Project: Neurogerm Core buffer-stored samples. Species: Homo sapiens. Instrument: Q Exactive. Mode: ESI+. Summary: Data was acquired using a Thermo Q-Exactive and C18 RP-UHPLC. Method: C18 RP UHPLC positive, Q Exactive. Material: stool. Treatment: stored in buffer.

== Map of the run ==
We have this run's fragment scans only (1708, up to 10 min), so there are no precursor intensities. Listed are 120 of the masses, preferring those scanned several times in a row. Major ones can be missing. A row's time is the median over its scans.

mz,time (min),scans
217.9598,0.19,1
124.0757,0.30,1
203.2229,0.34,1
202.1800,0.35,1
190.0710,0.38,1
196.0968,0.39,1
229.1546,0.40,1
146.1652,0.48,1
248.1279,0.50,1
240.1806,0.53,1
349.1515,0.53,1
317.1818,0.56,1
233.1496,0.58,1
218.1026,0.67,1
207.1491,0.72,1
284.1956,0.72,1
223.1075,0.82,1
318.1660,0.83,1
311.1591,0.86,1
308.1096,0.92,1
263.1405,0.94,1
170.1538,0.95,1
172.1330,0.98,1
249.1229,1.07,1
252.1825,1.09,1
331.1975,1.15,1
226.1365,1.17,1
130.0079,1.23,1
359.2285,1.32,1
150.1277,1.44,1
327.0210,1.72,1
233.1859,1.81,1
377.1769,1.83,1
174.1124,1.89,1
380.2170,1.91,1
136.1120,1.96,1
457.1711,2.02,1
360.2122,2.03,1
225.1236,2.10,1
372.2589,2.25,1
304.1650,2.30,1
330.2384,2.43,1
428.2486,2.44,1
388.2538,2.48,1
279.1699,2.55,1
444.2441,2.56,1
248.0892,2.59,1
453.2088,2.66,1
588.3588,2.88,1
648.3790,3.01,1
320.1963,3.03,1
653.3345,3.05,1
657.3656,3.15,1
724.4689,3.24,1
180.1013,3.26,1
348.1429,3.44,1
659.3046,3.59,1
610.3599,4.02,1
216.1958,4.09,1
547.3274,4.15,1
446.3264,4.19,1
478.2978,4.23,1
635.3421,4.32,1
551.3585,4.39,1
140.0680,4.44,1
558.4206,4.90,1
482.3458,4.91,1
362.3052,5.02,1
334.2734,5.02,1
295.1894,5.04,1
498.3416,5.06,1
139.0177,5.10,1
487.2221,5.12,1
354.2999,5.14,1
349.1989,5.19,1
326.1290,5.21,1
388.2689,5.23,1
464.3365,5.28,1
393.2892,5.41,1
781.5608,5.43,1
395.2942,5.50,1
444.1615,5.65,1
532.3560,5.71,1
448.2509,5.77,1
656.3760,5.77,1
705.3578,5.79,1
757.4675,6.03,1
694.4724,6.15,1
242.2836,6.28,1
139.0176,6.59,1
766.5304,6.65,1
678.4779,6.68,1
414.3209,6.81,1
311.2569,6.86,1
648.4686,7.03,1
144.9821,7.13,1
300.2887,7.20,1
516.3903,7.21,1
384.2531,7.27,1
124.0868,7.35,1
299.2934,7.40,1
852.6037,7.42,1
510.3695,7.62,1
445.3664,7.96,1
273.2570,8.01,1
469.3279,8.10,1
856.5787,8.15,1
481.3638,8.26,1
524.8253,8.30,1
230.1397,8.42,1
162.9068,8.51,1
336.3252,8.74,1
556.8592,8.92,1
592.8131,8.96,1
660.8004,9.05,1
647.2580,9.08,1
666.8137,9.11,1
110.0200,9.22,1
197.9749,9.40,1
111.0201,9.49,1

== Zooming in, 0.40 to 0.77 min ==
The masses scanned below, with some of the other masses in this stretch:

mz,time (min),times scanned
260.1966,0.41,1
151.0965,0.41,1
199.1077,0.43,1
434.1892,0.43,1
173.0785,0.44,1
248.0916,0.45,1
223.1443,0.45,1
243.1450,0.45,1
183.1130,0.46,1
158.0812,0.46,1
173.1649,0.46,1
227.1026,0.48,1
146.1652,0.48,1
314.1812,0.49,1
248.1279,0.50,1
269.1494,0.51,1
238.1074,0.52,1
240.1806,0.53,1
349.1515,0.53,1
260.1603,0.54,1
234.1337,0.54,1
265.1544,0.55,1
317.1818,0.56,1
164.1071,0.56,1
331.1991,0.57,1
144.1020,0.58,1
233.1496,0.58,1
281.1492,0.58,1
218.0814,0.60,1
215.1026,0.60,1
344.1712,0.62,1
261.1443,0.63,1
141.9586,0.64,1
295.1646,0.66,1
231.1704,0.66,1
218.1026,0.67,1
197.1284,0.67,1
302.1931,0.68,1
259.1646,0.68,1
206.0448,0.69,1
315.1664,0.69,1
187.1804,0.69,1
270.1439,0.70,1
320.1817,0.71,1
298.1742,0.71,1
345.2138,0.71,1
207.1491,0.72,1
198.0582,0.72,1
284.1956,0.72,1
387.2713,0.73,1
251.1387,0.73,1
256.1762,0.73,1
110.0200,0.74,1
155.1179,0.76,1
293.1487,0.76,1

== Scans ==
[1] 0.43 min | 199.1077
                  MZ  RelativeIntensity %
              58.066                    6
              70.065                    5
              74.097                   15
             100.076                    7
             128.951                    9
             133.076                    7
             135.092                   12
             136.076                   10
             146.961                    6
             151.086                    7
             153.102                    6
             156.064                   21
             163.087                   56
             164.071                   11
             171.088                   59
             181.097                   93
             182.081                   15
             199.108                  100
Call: Ion C9H15N2O3+, likely [M+H]+ of C9H14N2O3; structure open. Confidence 0.87.
Ranked candidates for C9H14N2O3 [M+H]+: 2-Methyl-3-(2',3',4'-trihydroxybutyl)pyrazine, Cc1nccnc1CC(O)C(O)CO: 8% | 4-(6-methylpyrazin-2-yl)butane-1,2,3-triol, Cc1cncc(CC(O)C(O)CO)n1: 4% | other: 88%
Peaks: 58.066 C3H8N+ | 70.065 C4H8N+ | 74.097 C4H12N+ | 100.076 C5H10NO+ | 133.076 C8H9N2+ | 135.092 C8H11N2+ | 136.076 C8H10NO+ | 151.086 C8H11N2O+ | 153.102 C8H13N2O+ | 163.087 C9H11N2O+ | 164.071 C9H10NO2+ | 181.097 C9H13N2O2+ | 182.081 C9H12NO3+ | 199.108 precursor

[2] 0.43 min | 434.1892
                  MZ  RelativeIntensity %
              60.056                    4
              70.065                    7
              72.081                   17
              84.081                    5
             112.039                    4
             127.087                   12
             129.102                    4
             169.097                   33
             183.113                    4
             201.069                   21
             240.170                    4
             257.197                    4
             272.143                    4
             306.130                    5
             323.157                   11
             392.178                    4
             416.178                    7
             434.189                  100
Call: Ion C17H32N5O4S2+, likely [M+H]+ of C17H31N5O4S2; structure open. Confidence 0.87.
Peaks: 70.065 C4H8N+ | 72.081 C4H10N+ | 84.081 C5H10N+ | 112.039 C5H6NO2+ | 127.087 C6H11N2O+ | 129.102 C6H13N2O+ | 169.097 C8H13N2O2+ | 183.113 C9H15N2O2+ | 240.170 C12H22N3O2+ | 257.197 C12H25N4O2+ | 272.143 C12H22N3O2S+ | 306.130 C12H24N3O2S2+ | 323.157 C12H27N4O2S2+ | 392.178 C15H30N5O3S2+ | 416.178 C17H30N5O3S2+ | 434.189 precursor

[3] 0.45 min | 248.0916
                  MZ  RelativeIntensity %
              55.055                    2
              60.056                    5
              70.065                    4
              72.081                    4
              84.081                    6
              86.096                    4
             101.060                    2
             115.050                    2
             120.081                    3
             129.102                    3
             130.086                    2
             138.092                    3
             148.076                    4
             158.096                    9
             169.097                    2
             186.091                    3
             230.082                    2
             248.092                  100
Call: Ion formula probably C13H14NO4+. Confidence 0.60.
Peaks: 55.055 C4H7+ | 70.065 C4H8N+ | 84.081 C5H10N+ | 101.060 C5H9O2+ | 120.081 C8H10N+ | 148.076 C9H10NO+ | 158.096 C11H12N+ | 186.091 C12H12NO+ | 230.082 C13H12NO3+ | 248.092 precursor

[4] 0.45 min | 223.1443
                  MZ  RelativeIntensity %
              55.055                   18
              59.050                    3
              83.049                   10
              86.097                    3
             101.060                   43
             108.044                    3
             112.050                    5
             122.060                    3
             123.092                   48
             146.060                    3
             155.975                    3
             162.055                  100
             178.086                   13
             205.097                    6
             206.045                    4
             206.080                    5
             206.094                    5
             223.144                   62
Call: The ion is C12H19N2O2+. A better scan would help confirm this. Confidence 0.94.
Peaks: 55.055 C4H7+ | 83.049 C5H7O+ | 101.060 C5H9O2+ | 123.092 C7H11N2+ | 178.086 C10H12NO2+ | 223.144 precursor

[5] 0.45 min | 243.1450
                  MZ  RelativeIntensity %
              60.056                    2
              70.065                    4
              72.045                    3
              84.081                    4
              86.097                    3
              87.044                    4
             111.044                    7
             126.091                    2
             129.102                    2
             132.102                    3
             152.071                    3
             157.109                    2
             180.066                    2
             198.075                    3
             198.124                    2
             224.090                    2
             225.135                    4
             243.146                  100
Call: Ion formula probably C10H19N4O3+. Another ion of the same compound would help confirm this. Confidence 0.66.
Peaks: 70.065 C4H8N+ | 72.045 C3H6NO+ | 84.081 C5H10N+ | 86.097 C5H12N+ | 87.044 C4H7O2+ | 111.044 C6H7O2+ | 126.091 C7H12NO+ | 129.102 C6H13N2O+ | 132.102 C6H14NO2+ | 152.071 C8H10NO2+ | 157.109 C6H13N4O+ | 198.124 C9H16N3O2+ | 225.135 C10H17N4O2+ | 243.146 precursor

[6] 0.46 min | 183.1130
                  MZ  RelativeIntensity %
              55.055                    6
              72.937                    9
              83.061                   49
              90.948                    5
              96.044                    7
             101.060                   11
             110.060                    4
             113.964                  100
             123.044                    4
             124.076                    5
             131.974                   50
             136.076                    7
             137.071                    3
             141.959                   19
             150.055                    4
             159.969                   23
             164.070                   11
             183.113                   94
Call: Ion formula probably C9H15N2O2+. The call may need more than this one scan. Much of the strong signal is not assigned to this ion.

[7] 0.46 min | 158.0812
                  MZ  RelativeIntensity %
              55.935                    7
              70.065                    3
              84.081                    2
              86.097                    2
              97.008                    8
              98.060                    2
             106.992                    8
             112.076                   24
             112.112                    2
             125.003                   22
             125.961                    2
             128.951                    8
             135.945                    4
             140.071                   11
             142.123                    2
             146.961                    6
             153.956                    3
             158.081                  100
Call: Ion C7H12NO3+, likely [M+H]+ of C7H11NO3; structure open.

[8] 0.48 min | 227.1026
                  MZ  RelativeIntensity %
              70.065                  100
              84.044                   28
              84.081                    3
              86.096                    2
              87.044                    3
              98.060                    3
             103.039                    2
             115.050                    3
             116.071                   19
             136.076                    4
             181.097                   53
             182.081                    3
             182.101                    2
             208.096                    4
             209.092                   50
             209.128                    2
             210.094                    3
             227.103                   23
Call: Likely Cyclo(Pro-Glu), O=C(O)CCC1NC(=O)C2CCCN2C1=O or a close isomer (C10H14N2O4, [M+H]+). Confidence 0.74. Likely class: Carboxylic acids and derivatives.
Peaks: 70.065 C4H8N+ | 84.044 C4H6NO+ | 116.071 C5H10NO2+ | 181.097 C9H13N2O2+ | 209.092 C10H13N2O3+ | 227.103 precursor

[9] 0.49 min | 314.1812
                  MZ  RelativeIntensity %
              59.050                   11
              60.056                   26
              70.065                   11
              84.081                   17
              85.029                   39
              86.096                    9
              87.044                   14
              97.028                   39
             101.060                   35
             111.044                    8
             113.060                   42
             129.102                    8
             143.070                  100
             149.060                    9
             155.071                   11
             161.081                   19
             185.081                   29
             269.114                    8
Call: Ion C12H28NO8+, likely [M+NH4]+ of C12H24O8; structure open. Confidence 0.78.
Peaks: 59.050 C3H7O+ | 85.029 C4H5O2+ | 87.044 C4H7O2+ | 97.028 C5H5O2+ | 101.060 C5H9O2+ | 111.044 C6H7O2+ | 113.060 C6H9O2+ | 143.070 C7H11O3+ | 149.060 C9H9O2+ | 155.071 C8H11O3+ | 161.081 C7H13O4+ | 185.081 C9H13O4+

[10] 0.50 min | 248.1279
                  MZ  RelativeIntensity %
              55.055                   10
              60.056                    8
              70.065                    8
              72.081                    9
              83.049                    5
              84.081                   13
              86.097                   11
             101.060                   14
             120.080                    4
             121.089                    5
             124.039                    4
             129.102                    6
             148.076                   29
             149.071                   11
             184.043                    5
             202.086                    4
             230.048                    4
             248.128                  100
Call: Ion formula probably C14H18NO3+. Confidence 0.80.
Peaks: 55.055 C4H7+ | 70.065 C4H8N+ | 72.081 C4H10N+ | 83.049 C5H7O+ | 84.081 C5H10N+ | 86.097 C5H12N+ | 101.060 C5H9O2+ | 120.080 C8H10N+ | 121.089 C8H11N+• | 124.039 C6H6NO2+ | 148.076 C9H10NO+ | 202.086 C12H12NO2+ | 248.128 precursor

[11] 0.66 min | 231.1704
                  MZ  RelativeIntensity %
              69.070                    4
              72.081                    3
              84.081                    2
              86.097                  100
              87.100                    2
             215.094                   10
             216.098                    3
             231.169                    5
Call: [M+H]+ of C11H22N2O3; a weak lead is H-Ile-Val-OH, CCC(C)C(N)C(=O)NC(C(=O)O)C(C)C or something close to it. Confidence 0.52.
Peaks: 86.097 C5H12N+ | 231.169 precursor

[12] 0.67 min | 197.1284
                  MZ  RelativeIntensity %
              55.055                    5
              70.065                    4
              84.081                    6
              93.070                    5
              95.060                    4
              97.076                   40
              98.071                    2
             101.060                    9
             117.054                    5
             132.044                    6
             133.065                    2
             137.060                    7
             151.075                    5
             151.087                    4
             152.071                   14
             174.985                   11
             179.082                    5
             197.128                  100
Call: [M+H]+ of C10H16N2O2; best candidate, uncertain: alpha-Amino-1H-pyrrole-1-hexanoic acid, NC(CCCCn1cccc1)C(=O)O. A better scan would help confirm this. Confidence 0.52.
Ranked candidates for C10H16N2O2 [M+H]+: alpha-Amino-1H-pyrrole-1-hexanoic acid, NC(CCCCn1cccc1)C(=O)O: 52% | other: 48%
Peaks: 55.055 C4H7+ | 70.065 C4H8N+ | 84.081 C5H10N+ | 93.070 C7H9+ | 95.060 C5H7N2+ | 97.076 C5H9N2+ | 101.060 C5H9O2+ | 133.065 C9H9O+ | 137.060 C8H9O2+ | 151.075 C9H11O2+ | 151.087 C8H11N2O+ | 152.071 C8H10NO2+ | 197.128 precursor

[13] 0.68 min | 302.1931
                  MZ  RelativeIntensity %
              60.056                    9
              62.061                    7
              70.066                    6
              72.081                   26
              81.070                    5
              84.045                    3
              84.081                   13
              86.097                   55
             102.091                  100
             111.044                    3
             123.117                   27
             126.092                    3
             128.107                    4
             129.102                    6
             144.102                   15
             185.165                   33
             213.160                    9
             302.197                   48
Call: Ion formula probably C15H28NO5+. Confidence 0.74.
Ranked candidates for C15H27NO5 [M+H]+: CC1(C)CC(OC(=O)CCC(=O)O)CC(C)(C)N1CCO: 18% | CCON1C(C)(C)CC(OC(=O)CCC(=O)O)CC1(C)C: 5% | other: 77%
Peaks: 62.061 C2H8NO+ | 70.066 C4H8N+ | 72.081 C4H10N+ | 81.070 C6H9+ | 84.081 C5H10N+ | 86.097 C5H12N+ | 102.091 C5H12NO+ | 123.117 C9H15+ | 144.102 C7H14NO2+ | 302.197 precursor

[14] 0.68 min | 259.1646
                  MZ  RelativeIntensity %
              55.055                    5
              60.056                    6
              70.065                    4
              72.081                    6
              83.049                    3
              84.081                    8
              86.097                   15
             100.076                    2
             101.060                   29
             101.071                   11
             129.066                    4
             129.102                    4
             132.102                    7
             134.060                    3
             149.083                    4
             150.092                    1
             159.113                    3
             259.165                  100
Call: Ion C12H23N2O4+, likely [M+H]+ of C12H22N2O4; structure open. Confidence 0.85.
Peaks: 55.055 C4H7+ | 70.065 C4H8N+ | 72.081 C4H10N+ | 83.049 C5H7O+ | 84.081 C5H10N+ | 86.097 C5H12N+ | 100.076 C5H10NO+ | 101.060 C5H9O2+ | 101.071 C4H9N2O+ | 129.066 C5H9N2O2+ | 129.102 C6H13N2O+ | 132.102 C6H14NO2+ | 134.060 C8H8NO+ | 149.083 C9H11NO+• | 150.092 C9H12NO+ | 159.113 C7H15N2O2+ | 259.165 precursor

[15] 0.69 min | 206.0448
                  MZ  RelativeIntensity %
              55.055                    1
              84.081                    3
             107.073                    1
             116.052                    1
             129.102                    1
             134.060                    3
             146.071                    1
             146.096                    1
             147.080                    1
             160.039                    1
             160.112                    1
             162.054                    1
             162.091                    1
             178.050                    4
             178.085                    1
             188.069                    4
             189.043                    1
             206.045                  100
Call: Ion C10H8NO4+, likely [M+H]+ of C10H7NO4; structure open.

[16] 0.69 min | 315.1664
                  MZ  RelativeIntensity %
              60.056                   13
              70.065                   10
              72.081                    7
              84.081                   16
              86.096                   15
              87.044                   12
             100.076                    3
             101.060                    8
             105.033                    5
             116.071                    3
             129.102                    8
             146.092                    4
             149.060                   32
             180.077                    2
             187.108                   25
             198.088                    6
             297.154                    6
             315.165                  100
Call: Formula candidates: C13H23N4O5+, score 0.77. The first would be C13H22N4O5 as [M+H]+. If C13H23N4O5+: peaks explained: 198.088 C8H12N3O3+, 187.108 C8H15N2O3+, 180.077 C8H10N3O2+, 149.060 C9H9O2+, 146.092 C5H12N3O2+, 129.102 C6H13N2O+, 116.071 C5H10NO2+, 105.033 C7H5O+, 101.060 C5H9O2+, 100.076 C5H10NO+, 87.044 C4H7O2+, 86.096 C5H12N+, 84.081 C5H10N+, 72.081 C4H10N+, 70.065 C4H8N+. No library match.

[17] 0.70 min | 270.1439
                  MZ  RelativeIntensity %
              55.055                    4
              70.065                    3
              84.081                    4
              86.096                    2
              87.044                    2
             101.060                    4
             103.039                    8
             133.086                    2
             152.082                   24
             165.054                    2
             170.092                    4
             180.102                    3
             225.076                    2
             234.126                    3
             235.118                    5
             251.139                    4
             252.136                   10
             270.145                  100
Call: Ion formula probably C12H20N3O4+. A better scan would help confirm this. Confidence 0.72.
Peaks: 55.055 C4H7+ | 70.065 C4H8N+ | 84.081 C5H10N+ | 86.096 C5H12N+ | 87.044 C4H7O2+ | 101.060 C5H9O2+ | 103.039 C4H7O3+ | 133.086 C6H13O3+ | 152.082 C7H10N3O+ | 165.054 C9H9O3+ | 170.092 C7H12N3O2+ | 180.102 C10H14NO2+ | 270.145 precursor

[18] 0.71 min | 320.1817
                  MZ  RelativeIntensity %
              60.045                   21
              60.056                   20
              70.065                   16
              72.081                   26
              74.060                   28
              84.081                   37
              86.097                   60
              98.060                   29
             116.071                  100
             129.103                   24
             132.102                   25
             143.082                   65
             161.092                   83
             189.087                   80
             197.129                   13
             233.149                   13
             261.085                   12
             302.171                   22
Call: Ion C13H26N3O6+, likely [M+H]+ of C13H25N3O6; structure open. Confidence 0.97.
Ranked candidates for C13H25N3O6 [M+H]+: Ser-Thr-Ile, CCC(C)C(NC(=O)C(NC(=O)C(N)CO)C(C)O)C(=O)O: 10% | Ser-Thr-Leu, CC(C)CC(NC(=O)C(NC(=O)C(N)CO)C(C)O)C(=O)O: 10% | other: 80%
Peaks: 60.045 C2H6NO+ | 70.065 C4H8N+ | 72.081 C4H10N+ | 74.060 C3H8NO+ | 84.081 C5H10N+ | 86.097 C5H12N+ | 98.060 C5H8NO+ | 116.071 C5H10NO2+ | 129.103 C6H13N2O+ | 132.102 C6H14NO2+ | 143.082 C6H11N2O2+ | 161.092 C6H13N2O3+ | 189.087 C7H13N2O4+ | 197.129 C10H17N2O2+ | 233.149 C10H21N2O4+ | 302.171 C13H24N3O5+

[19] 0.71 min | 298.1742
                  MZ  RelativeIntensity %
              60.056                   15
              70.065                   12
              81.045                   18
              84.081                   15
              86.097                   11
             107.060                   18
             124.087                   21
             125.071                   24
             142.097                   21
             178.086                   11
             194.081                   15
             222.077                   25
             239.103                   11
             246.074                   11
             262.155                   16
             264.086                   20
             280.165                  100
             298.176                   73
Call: Ion C14H24N3O4+, likely [M+H]+ of C14H23N3O4; structure open. Confidence 0.81.
Ranked candidates for C14H23N3O4 [M+H]+: O=C(O)CCCCCCC(=O)NC(CO)Cc1cnc[nH]1 (in silico): 21% | other: 79%
Peaks: 70.065 C4H8N+ | 81.045 C4H5N2+ | 84.081 C5H10N+ | 86.097 C5H12N+ | 107.060 C6H7N2+ | 124.087 C6H10N3+ | 125.071 C6H9N2O+ | 142.097 C6H12N3O+ | 178.086 C10H12NO2+ | 194.081 C10H12NO3+ | 239.103 C11H15N2O4+ | 262.155 C14H20N3O2+ | 280.165 C14H22N3O3+ | 298.176 precursor

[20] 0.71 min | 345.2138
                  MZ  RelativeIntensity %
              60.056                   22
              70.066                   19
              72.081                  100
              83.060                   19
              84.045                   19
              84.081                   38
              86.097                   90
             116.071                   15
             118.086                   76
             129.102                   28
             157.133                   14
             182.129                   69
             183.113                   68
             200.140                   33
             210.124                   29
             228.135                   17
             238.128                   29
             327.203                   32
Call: [M+H]+ of C15H28N4O5; a weak lead is Gln-Val-Val, CC(C)C(NC(=O)C(NC(=O)C(N)CCC(N)=O)C(C)C)C(=O)O or something close to it. Confidence 0.51.
Ranked candidates for C15H28N4O5 [M+H]+: Gln-Val-Val, CC(C)C(NC(=O)C(NC(=O)C(N)CCC(N)=O)C(C)C)C(=O)O: 39% | other: 61%
Peaks: 70.066 C4H8N+ | 72.081 C4H10N+ | 83.060 C4H7N2+ | 84.045 C4H6NO+ | 84.081 C5H10N+ | 86.097 C5H12N+ | 116.071 C5H10NO2+ | 118.086 C5H12NO2+ | 129.102 C6H13N2O+ | 157.133 C8H17N2O+ | 182.129 C9H16N3O+ | 183.113 C9H15N2O2+ | 210.124 C10H16N3O2+ | 228.135 C10H18N3O3+ | 327.203 C15H27N4O4+

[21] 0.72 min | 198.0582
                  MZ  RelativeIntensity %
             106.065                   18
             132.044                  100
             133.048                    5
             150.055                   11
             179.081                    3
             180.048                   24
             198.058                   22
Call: Ion formula probably C9H12NO2S+. Confidence 0.60.
Peaks: 106.065 C7H8N+ | 132.044 C8H6NO+ | 150.055 C8H8NO2+ | 180.048 C9H10NOS+ | 198.058 precursor

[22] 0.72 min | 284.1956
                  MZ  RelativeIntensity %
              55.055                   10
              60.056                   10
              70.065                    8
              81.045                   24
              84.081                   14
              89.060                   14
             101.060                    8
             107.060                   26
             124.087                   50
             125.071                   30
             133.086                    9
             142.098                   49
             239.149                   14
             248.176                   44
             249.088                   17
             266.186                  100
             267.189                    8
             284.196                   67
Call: Ion C14H26N3O3+, likely [M+H]+ of C14H25N3O3; structure open. Confidence 0.87.
Ranked candidates for C14H25N3O3 [M+H]+: CCCCCC(O)CC(=O)NC(CO)Cc1cnc[nH]1 (in silico): 6% | O=C(CCCCCCCO)NC(CO)Cc1cnc[nH]1 (in silico): 3% | CCC(O)CCCCC(=O)NC(CO)Cc1cnc[nH]1 (in silico): 3% | other: 88%
Peaks: 55.055 C4H7+ | 70.065 C4H8N+ | 81.045 C4H5N2+ | 84.081 C5H10N+ | 101.060 C5H9O2+ | 107.060 C6H7N2+ | 124.087 C6H10N3+ | 125.071 C6H9N2O+ | 142.098 C6H12N3O+ | 248.176 C14H22N3O+ | 266.186 C14H24N3O2+ | 284.196 precursor

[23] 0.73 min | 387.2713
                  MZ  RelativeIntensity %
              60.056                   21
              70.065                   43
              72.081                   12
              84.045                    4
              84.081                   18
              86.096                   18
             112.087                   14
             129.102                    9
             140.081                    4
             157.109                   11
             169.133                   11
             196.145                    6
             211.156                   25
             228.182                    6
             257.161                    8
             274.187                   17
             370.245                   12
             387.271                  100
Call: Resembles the [M+H]+ spectrum of 2-(2-amino-5-carbamimidamidopentanamido)-3-methylpentanoic acid (CCC(C)C(NC(=O)C(N)CCCN=C(N)N)C(=O)O, m/z 288.2030); the precursor differs by +C5H9NO. (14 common, 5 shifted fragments) Ion C17H35N6O4+, neutral C17H34N6O4. The link is tentative.
Peaks: 70.065 C4H8N+ | 72.081 C4H10N+ | 84.081 C5H10N+ | 86.096 C5H12N+ | 112.087 C5H10N3+ | 129.102 C6H13N2O+ | 140.081 C6H10N3O+ | 157.109 C6H13N4O+ | 169.133 C9H17N2O+ | 196.145 C10H18N3O+ | 211.156 C10H19N4O+ | 257.161 C11H21N4O3+ | 274.187 C11H24N5O3+ | 370.245 C17H32N5O4+ | 387.271 precursor

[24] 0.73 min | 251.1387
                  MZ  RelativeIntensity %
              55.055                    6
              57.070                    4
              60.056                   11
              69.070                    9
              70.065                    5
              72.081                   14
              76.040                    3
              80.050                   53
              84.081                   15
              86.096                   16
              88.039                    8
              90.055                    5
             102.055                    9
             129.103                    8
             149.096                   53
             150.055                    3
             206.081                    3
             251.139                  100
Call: Ion formula probably C13H19N2O3+. Confidence 0.88.
Peaks: 55.055 C4H7+ | 57.070 C4H9+ | 69.070 C5H9+ | 70.065 C4H8N+ | 72.081 C4H10N+ | 76.040 C2H6NO2+ | 80.050 C5H6N+ | 84.081 C5H10N+ | 86.096 C5H12N+ | 88.039 C3H6NO2+ | 90.055 C3H8NO2+ | 102.055 C4H8NO2+ | 129.103 C6H13N2O+ | 149.096 C10H13O+ | 150.055 C8H8NO2+ | 206.081 C11H12NO3+ | 251.139 precursor

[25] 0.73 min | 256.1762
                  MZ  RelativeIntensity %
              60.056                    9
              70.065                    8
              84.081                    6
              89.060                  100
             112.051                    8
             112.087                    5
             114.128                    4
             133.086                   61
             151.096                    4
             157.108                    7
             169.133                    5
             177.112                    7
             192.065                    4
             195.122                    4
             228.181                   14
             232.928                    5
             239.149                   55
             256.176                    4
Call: Ion formula probably C10H26NO6+. Confidence 0.68.
Peaks: 70.065 C4H8N+ | 84.081 C5H10N+ | 89.060 C4H9O2+ | 114.128 C7H16N+ | 133.086 C6H13O3+ | 151.096 C6H15O4+ | 177.112 C8H17O4+ | 239.149 C10H23O6+ | 256.176 precursor

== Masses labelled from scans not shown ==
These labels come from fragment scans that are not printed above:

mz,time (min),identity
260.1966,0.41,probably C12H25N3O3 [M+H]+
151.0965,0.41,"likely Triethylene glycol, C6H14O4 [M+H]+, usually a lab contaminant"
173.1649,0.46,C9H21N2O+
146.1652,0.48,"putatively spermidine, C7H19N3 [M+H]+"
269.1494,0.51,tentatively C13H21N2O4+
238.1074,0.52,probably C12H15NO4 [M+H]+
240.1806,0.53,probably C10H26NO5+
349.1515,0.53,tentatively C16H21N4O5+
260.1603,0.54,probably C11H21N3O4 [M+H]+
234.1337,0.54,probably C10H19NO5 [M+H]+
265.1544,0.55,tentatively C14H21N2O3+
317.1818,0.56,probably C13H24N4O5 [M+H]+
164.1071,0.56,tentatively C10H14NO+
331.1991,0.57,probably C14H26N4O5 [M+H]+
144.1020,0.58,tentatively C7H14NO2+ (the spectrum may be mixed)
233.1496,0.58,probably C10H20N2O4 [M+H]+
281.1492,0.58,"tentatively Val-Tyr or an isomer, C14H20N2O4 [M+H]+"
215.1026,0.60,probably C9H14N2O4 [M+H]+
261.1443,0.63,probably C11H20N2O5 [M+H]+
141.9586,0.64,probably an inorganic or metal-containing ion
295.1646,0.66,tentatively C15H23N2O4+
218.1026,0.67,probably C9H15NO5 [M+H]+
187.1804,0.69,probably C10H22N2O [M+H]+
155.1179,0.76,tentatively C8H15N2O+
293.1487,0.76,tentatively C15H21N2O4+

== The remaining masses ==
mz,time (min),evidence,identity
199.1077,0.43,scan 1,probably C9H14N2O3 [M+H]+
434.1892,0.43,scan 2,probably C17H31N5O4S2 [M+H]+
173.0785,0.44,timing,"probably [M+Na]+ of the molecule that gives 151.0965 (likely Triethylene glycol), usually a lab contaminant"
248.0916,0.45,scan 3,tentatively C13H14NO4+
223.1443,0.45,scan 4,probably C12H19N2O2+
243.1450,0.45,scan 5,tentatively C10H19N4O3+
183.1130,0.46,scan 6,tentatively C9H15N2O2+ (the spectrum may be mixed)
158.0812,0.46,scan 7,probably C7H11NO3 [M+H]+
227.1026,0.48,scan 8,"likely Cyclo(Pro-Glu) or an isomer, C10H14N2O4 [M+H]+"
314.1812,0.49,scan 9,probably C12H24O8 [M+NH4]+
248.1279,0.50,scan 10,tentatively C14H18NO3+
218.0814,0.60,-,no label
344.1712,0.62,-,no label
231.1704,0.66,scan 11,"tentatively H-Ile-Val-OH or an isomer, C11H22N2O3 [M+H]+"
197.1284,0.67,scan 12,"tentatively alpha-Amino-1H-pyrrole-1-hexanoic acid, C10H16N2O2 [M+H]+"
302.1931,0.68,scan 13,tentatively C15H28NO5+
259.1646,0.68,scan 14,probably C12H22N2O4 [M+H]+
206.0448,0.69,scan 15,probably C10H7NO4 [M+H]+
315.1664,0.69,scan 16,no label
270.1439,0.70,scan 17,tentatively C12H20N3O4+
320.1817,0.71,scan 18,probably C13H25N3O6 [M+H]+
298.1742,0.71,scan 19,probably C14H23N3O4 [M+H]+
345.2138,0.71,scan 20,"tentatively Gln-Val-Val or an isomer, C15H28N4O5 [M+H]+"
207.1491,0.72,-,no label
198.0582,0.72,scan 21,tentatively C9H12NO2S+
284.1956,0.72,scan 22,probably C14H25N3O3 [M+H]+
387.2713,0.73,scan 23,probably C17H34N6O4 [M+H]+
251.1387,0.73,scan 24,tentatively C13H19N2O3+
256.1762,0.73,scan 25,tentatively C10H26NO6+
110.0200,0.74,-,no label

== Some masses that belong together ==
- At 0.41 min, 2 masses probably come from one molecule, likely Triethylene glycol (C6H14O4), usually a lab contaminant: 151.0965 [M+H]+ and 173.0785 [M+Na]+.